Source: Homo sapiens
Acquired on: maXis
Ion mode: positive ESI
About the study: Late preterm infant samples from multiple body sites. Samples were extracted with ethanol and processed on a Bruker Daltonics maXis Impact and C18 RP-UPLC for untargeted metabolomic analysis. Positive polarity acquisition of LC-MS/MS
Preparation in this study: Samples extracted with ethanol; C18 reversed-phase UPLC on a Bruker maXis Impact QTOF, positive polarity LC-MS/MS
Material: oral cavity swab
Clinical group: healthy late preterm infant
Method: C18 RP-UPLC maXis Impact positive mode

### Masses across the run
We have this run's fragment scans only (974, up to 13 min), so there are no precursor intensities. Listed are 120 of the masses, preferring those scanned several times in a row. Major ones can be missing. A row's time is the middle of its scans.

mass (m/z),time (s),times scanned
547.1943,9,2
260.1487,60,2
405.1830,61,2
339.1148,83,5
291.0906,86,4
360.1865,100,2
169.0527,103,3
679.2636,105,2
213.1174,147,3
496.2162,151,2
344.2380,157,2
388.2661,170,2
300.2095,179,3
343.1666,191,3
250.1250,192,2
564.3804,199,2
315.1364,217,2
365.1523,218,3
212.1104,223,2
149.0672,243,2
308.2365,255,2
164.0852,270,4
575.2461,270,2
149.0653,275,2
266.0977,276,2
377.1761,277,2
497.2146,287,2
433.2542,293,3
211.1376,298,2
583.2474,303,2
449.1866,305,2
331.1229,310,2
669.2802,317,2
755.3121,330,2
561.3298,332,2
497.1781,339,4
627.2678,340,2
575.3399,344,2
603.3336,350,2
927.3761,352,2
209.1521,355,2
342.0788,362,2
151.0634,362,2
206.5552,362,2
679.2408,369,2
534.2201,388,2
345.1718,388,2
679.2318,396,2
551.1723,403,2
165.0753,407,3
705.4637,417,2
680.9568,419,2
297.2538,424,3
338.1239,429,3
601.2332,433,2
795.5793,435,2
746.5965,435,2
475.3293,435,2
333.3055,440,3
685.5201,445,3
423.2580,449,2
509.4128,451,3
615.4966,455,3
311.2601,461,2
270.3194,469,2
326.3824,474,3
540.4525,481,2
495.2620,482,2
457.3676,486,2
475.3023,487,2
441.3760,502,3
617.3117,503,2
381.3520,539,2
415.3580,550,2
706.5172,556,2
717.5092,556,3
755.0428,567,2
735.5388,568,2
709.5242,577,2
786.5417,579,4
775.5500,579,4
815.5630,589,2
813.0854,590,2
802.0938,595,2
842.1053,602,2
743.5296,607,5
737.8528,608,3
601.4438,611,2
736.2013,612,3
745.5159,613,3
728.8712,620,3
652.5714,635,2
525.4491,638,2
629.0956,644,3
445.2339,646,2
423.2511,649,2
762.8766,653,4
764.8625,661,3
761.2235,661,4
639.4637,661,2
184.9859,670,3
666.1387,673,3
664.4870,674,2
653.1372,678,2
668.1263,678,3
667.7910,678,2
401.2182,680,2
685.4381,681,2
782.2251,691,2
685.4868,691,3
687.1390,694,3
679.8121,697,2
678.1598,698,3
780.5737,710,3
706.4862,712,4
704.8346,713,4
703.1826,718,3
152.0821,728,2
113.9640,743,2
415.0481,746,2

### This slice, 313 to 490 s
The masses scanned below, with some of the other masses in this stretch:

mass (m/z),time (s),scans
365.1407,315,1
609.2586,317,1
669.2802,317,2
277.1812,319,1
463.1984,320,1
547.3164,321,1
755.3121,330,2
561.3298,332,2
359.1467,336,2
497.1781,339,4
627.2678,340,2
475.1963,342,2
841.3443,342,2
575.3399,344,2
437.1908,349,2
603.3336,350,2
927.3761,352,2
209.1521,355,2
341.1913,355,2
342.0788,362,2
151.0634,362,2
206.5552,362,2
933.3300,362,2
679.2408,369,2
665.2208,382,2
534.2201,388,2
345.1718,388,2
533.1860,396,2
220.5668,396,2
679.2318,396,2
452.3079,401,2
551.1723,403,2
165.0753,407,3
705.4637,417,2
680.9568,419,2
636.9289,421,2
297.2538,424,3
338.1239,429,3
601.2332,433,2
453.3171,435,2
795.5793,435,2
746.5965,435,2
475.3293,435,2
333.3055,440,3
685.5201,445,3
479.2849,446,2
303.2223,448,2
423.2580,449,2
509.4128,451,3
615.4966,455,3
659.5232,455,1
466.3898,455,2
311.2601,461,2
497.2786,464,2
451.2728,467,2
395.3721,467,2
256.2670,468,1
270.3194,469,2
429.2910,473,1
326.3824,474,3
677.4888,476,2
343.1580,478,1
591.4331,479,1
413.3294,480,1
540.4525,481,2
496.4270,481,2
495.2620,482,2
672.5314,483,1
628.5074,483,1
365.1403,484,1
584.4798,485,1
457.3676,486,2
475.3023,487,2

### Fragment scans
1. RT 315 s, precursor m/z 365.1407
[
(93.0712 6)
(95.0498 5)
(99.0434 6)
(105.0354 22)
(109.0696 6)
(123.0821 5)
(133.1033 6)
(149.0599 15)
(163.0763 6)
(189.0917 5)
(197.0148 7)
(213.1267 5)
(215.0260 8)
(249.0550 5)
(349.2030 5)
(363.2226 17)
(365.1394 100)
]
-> [M+Na]+ of C20H22O5; a weak lead is Di(propylene glycol) dibenzoate, CC(COCC(C)OC(=O)c1ccccc1)OC(=O)c1ccccc1 or something close to it. This scan alone may not settle the call.
Chance of each structure for C20H22O5 [M+Na]+:
Di(propylene glycol) dibenzoate, CC(COCC(C)OC(=O)c1ccccc1)OC(=O)c1ccccc1 (0.10)
3-(3-benzoyloxypropoxy)propyl benzoate, O=C(OCCCOCCCOC(=O)c1ccccc1)c1ccccc1 (0.05)
2-(2-benzoyloxypropoxy)propyl benzoate, CC(COC(=O)c1ccccc1)OCC(C)OC(=O)c1ccccc1 (0.04)
[2-(benzoyloxymethyl)-2-(hydroxymethyl)butyl] benzoate, CCC(CO)(COC(=O)c1ccccc1)COC(=O)c1ccccc1 (0.03)
none of these (0.78)

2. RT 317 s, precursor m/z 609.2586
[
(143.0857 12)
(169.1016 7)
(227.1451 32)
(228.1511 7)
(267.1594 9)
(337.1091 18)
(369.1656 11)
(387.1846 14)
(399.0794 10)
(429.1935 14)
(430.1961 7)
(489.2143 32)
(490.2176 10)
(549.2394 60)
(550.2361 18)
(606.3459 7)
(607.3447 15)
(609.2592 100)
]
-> Precursor loses C2H4O2 to 549.2394, C6H12O6 to 429.1935. Likely formula C28H42O13 ([M+Na]+, ion C28H42NaO13+). This scan alone may not settle the call.

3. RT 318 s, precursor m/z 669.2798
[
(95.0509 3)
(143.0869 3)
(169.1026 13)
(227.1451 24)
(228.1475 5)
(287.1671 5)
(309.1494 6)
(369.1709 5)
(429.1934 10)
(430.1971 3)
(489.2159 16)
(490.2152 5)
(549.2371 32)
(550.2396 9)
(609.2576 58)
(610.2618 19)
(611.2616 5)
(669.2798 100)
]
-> Precursor loses C2H4O2 to 609.2576, C6H12O6 to 489.2159. Ion formula probably C30H46NaO15+. This scan alone may not settle the call.

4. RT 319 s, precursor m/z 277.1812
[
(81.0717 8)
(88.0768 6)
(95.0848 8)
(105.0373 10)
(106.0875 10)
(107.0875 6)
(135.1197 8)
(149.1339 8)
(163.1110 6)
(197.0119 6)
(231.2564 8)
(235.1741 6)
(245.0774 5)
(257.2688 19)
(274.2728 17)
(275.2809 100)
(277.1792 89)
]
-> Ion formula probably C17H25O3+. This scan alone may not settle the call. Some main peaks are unassigned, so the spectrum may be mixed.

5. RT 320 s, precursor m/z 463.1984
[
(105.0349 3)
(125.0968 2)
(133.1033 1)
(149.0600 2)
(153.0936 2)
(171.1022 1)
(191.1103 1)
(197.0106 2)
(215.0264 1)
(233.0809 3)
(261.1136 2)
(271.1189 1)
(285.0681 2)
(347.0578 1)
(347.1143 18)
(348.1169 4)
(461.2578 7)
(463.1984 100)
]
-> Ion formula probably C22H32NaO9+. This scan alone may not settle the call.

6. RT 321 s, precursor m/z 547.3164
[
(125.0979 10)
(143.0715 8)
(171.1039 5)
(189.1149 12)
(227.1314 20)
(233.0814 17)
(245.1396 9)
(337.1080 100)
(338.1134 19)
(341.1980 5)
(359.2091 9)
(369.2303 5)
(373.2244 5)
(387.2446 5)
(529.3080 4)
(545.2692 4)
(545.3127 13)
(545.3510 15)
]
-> Low-mass fragments fit 125.0979 C8H13O+. Formula candidates: C33H43N2O5+ 0.13. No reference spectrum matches.

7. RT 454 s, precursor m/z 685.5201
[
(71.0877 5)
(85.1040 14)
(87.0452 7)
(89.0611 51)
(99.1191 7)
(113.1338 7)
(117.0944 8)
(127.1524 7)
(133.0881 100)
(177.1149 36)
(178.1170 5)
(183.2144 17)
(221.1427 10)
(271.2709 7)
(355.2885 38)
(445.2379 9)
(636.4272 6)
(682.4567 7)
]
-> Low-mass fragments fit 113.1338 C8H17+, 89.0611 C4H9O2+, 87.0452 C4H7O2+. No confident formula. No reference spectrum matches.

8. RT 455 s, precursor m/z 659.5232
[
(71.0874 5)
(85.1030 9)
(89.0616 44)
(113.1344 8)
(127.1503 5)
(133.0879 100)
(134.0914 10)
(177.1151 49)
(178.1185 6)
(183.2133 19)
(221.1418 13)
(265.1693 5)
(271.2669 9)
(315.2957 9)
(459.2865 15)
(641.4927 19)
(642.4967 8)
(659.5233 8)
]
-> Low-mass fragments fit 127.1503 C9H19+, 113.1344 C8H17+, 89.0616 C4H9O2+, 85.1030 C6H13+, 71.0874 C5H11+. No confident formula. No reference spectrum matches.

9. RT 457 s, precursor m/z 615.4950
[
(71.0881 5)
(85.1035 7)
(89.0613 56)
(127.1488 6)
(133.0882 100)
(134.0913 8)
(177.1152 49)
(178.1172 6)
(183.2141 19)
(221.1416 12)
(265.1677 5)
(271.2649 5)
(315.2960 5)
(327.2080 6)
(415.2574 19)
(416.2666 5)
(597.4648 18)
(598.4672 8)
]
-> Ion formula probably C37H68NaO5+. The call may need more than this one scan. Some main peaks are unassigned, so the spectrum may be mixed.

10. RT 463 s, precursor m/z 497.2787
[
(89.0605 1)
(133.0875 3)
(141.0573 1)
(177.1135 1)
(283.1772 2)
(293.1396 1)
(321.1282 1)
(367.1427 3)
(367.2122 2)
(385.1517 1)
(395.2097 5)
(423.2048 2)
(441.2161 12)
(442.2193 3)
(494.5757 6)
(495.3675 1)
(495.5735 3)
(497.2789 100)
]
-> Precursor loses C4H8 to 441.2161. Ion formula probably C24H42NaO9+. This scan alone may not settle the call.

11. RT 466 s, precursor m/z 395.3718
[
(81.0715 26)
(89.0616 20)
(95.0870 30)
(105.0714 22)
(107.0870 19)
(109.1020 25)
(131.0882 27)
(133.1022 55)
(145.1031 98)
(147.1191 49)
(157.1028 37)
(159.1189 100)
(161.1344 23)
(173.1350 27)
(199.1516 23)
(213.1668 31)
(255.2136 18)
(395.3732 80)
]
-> Low-mass fragments fit 109.1020 C8H13+, 107.0870 C8H11+, 95.0870 C7H11+, 89.0616 C4H9O2+, 81.0715 C6H9+. Formula candidates: C29H47+ 0.14. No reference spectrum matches.

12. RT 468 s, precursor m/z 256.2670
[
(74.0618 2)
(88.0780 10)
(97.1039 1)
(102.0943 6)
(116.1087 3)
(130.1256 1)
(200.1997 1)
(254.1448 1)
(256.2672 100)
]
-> The ion is C16H34NO+. This scan alone may not settle the call.

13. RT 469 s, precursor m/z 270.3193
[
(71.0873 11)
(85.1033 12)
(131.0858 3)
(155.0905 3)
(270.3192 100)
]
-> The ion is C18H40N+. This scan alone may not settle the call.

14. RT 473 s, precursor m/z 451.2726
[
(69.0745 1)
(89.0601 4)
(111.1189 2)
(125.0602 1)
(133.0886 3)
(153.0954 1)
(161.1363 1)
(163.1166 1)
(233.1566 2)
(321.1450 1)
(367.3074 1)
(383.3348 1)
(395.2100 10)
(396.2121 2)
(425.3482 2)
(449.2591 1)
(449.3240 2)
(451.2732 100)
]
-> Precursor loses C4H8 to 395.2100. Ion formula probably C23H40NaO7+. This ion alone may not settle the call.

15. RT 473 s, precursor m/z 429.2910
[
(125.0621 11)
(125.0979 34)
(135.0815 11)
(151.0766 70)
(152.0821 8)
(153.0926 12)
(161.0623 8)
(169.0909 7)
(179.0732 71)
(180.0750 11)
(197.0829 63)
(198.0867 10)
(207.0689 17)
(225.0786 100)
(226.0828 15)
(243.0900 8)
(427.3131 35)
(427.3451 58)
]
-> Low-mass fragments fit 125.0979 C8H13O+. No confident formula. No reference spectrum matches.

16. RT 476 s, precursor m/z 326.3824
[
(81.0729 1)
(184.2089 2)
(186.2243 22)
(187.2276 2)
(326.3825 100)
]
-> Ion formula probably C22H48N+. This scan alone may not settle the call.

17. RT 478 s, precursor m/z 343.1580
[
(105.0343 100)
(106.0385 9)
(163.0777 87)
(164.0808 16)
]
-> The ion is C20H23O5+. This scan alone may not settle the call. Some main peaks are unassigned, so the spectrum may be mixed.

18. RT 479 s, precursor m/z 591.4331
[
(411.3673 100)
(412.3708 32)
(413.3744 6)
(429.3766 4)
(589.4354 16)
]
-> Precursor loses C6H12O6 to 411.3673. Ion formula probably C35H59O7+. This scan alone may not settle the call.
Chance of each structure for C35H58O7 [M+H]+:
CCC(CCC(C)C1CCC2C3C(=O)C=C4CC(OC5OC(CO)C(O)C(O)C5O)CCC4(C)C3CCC12C)C(C)C (0.16)
none of these (0.84)

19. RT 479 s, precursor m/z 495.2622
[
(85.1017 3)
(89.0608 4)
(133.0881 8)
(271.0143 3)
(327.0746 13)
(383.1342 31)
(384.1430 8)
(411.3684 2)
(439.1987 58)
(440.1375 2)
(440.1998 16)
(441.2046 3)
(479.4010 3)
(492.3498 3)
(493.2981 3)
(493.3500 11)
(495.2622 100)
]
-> Precursor loses C4H8 to 439.1987. Low-mass fragments fit 89.0608 C4H9O2+, 85.1017 C6H13+. No confident formula. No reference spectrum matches.

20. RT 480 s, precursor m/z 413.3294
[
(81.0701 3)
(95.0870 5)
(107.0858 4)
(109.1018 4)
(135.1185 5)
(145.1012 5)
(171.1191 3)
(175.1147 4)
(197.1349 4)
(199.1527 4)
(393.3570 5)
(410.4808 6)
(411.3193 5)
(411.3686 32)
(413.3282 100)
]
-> Low-mass fragments fit 135.1185 C10H15+, 95.0870 C7H11+. No confident formula. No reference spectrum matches.

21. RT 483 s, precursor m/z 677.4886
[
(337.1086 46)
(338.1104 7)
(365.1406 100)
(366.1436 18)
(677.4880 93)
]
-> Ion formula probably C34H70NaO11+. This ion alone may not settle the call.

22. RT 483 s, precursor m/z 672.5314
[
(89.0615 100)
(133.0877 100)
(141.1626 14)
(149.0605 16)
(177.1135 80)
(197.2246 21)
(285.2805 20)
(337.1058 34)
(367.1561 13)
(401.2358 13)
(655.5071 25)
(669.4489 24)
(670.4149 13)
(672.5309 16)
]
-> Precursor loses NH3 to 655.5071. Likely formula C34H70O11 ([M+NH4]+, ion C34H74NO11+). This scan alone may not settle the call.
Chance of each structure for C34H70O11 [M+NH4]+:
CCCCCCCCCCCCCCOCCOCCOCCOCCOCCOCCOCCOCCOCCOCCO (0.32)
none of these (0.68)

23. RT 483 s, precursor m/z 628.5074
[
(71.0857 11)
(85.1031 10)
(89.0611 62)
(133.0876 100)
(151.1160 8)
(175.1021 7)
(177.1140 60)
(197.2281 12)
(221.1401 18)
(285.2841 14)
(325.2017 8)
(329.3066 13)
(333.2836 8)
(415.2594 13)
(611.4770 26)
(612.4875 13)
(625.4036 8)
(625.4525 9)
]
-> Precursor loses NH3 to 611.4770. Ion formula probably C32H70NO10+. This scan alone may not settle the call.
Chance of each structure for C32H66O10 [M+NH4]+:
CCCCCCCCCCCCCCOCCOCCOCCOCCOCCOCCOCCOCCOCCO (0.26)
CCCCCCCCOCCOCCOCCOCCOCCOCCOCCOCCOCCOCCCCCC (0.03)
CCCCCCCOCCOCCOCCOCCOCCOCCOCCOCCOCCOCCCCCCC (0.03)
none of these (0.68)

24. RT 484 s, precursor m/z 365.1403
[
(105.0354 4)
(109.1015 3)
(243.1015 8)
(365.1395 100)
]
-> Likely formula C20H22O5 ([M+Na]+, ion C20H22NaO5+). Likely class: Benzene and substituted derivatives. This scan alone may not settle the call.
Chance of each structure for C20H22O5 [M+Na]+:
Di(propylene glycol) dibenzoate, CC(COCC(C)OC(=O)c1ccccc1)OC(=O)c1ccccc1 (0.18)
2-(2-benzoyloxypropoxy)propyl benzoate, CC(COC(=O)c1ccccc1)OCC(C)OC(=O)c1ccccc1 (0.14)
1-(1-benzoyloxypropoxy)propyl benzoate, CCC(OC(=O)c1ccccc1)OC(CC)OC(=O)c1ccccc1 (0.06)
3-(3-benzoyloxypropoxy)propyl benzoate, O=C(OCCCOCCCOC(=O)c1ccccc1)c1ccccc1 (0.03)
none of these (0.59)

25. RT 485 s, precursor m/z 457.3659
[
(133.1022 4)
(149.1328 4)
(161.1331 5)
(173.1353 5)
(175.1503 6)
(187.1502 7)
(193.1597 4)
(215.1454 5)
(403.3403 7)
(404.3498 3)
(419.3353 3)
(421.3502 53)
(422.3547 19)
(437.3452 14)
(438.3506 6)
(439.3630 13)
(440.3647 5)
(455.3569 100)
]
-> Formula candidates: C30H49O3+ 0.50. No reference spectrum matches.

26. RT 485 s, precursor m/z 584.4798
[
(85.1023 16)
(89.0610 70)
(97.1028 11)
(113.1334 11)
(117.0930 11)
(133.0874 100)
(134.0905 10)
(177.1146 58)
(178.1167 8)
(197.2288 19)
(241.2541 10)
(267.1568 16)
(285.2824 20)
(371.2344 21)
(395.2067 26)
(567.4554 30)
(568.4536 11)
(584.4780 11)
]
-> Precursor loses NH3 to 567.4554. Ion formula probably C30H66NO9+. This scan alone may not settle the call.

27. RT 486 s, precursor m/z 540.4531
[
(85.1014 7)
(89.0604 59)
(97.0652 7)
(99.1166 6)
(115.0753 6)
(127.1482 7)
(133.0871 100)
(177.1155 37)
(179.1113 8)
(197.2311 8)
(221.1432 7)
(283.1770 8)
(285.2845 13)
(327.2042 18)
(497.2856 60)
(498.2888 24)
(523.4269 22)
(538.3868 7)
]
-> Precursor loses NH3 to 523.4269. The ion is C28H62NO8+. Likely class: Organooxygen compounds. This scan alone may not settle the call.

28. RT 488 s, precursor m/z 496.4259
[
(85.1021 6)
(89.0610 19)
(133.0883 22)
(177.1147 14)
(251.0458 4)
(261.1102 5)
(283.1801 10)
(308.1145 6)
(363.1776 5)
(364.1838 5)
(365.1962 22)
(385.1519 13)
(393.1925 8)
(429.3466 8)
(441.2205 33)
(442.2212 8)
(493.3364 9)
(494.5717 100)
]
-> Ion formula probably C26H58NO7+. This scan alone may not settle the call. Some main peaks are unassigned, so the spectrum may be mixed.

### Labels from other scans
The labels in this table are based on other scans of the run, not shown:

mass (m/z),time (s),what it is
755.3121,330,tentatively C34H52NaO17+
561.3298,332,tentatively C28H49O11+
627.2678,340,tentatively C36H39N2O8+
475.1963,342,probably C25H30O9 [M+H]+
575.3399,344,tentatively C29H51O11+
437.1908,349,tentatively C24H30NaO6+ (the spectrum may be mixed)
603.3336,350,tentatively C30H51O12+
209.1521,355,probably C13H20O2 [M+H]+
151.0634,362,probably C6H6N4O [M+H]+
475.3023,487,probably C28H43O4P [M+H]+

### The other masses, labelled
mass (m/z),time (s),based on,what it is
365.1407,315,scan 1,"tentatively Di(propylene glycol) dibenzoate or an isomer, C20H22O5 [M+Na]+, usually a lab contaminant"
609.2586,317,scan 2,probably C28H42O13 [M+Na]+
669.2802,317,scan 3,tentatively C30H46NaO15+
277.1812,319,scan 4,tentatively C17H25O3+ (the spectrum may be mixed)
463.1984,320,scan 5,tentatively C22H32NaO9+
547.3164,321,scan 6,unknown
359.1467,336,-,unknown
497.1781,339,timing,probably [M+Na]+ of the molecule that gives 475.1963 (C25H30O9)
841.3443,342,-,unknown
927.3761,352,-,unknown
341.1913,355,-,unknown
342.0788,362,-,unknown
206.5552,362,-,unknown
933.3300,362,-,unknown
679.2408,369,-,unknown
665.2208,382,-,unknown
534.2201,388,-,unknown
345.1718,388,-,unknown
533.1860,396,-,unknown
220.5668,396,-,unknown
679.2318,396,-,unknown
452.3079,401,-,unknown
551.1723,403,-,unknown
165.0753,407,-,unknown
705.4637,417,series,"likely an ethoxylated polymer, in a series 44.026 Da apart in neutral mass"
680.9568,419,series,"likely an ethoxylated polymer, in a series 44.026 Da apart in neutral mass"
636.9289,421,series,"likely an ethoxylated polymer, in a series 44.026 Da apart in neutral mass"
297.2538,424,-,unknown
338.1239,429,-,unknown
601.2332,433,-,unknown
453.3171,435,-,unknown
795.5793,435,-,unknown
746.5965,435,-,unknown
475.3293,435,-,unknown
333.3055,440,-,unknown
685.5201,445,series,"likely an ethoxylated polymer, in a series 44.026 Da apart in neutral mass"
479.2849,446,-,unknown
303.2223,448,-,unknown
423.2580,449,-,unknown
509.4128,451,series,"likely an ethoxylated polymer, in a series 44.026 Da apart in neutral mass"
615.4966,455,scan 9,tentatively C37H68NaO5+ (the spectrum may be mixed)
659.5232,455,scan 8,unknown
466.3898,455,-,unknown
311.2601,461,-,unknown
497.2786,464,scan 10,tentatively C24H42NaO9+
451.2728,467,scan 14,tentatively C23H40NaO7+
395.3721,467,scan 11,unknown
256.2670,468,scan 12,probably C16H34NO+
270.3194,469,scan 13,probably C18H40N+
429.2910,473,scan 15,unknown
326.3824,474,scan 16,tentatively C22H48N+
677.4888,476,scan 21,tentatively C34H70NaO11+
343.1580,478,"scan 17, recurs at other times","probably C20H23O5+ (the spectrum may be mixed) (perhaps background, or a peak's tail)"
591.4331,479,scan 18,tentatively C35H59O7+
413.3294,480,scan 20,unknown
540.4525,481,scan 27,"probably C28H62NO8+, in a PEG-type series, so probably a contaminant"
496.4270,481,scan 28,"tentatively C26H58NO7+ (the spectrum may be mixed), in a PEG-type series, so probably a contaminant"
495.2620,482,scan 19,unknown
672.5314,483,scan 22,"probably C34H70O11 [M+NH4]+, in a PEG-type series, so probably a contaminant"
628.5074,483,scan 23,"tentatively C32H70NO10+, in a PEG-type series, so probably a contaminant"
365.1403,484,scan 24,probably C20H22O5 [M+Na]+
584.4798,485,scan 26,"tentatively C30H66NO9+, in a PEG-type series, so probably a contaminant"
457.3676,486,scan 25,unknown

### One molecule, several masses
- At 342 s, 2 masses probably come from one molecule, C25H30O9: 475.1963 [M+H]+ and 497.1781 [M+Na]+.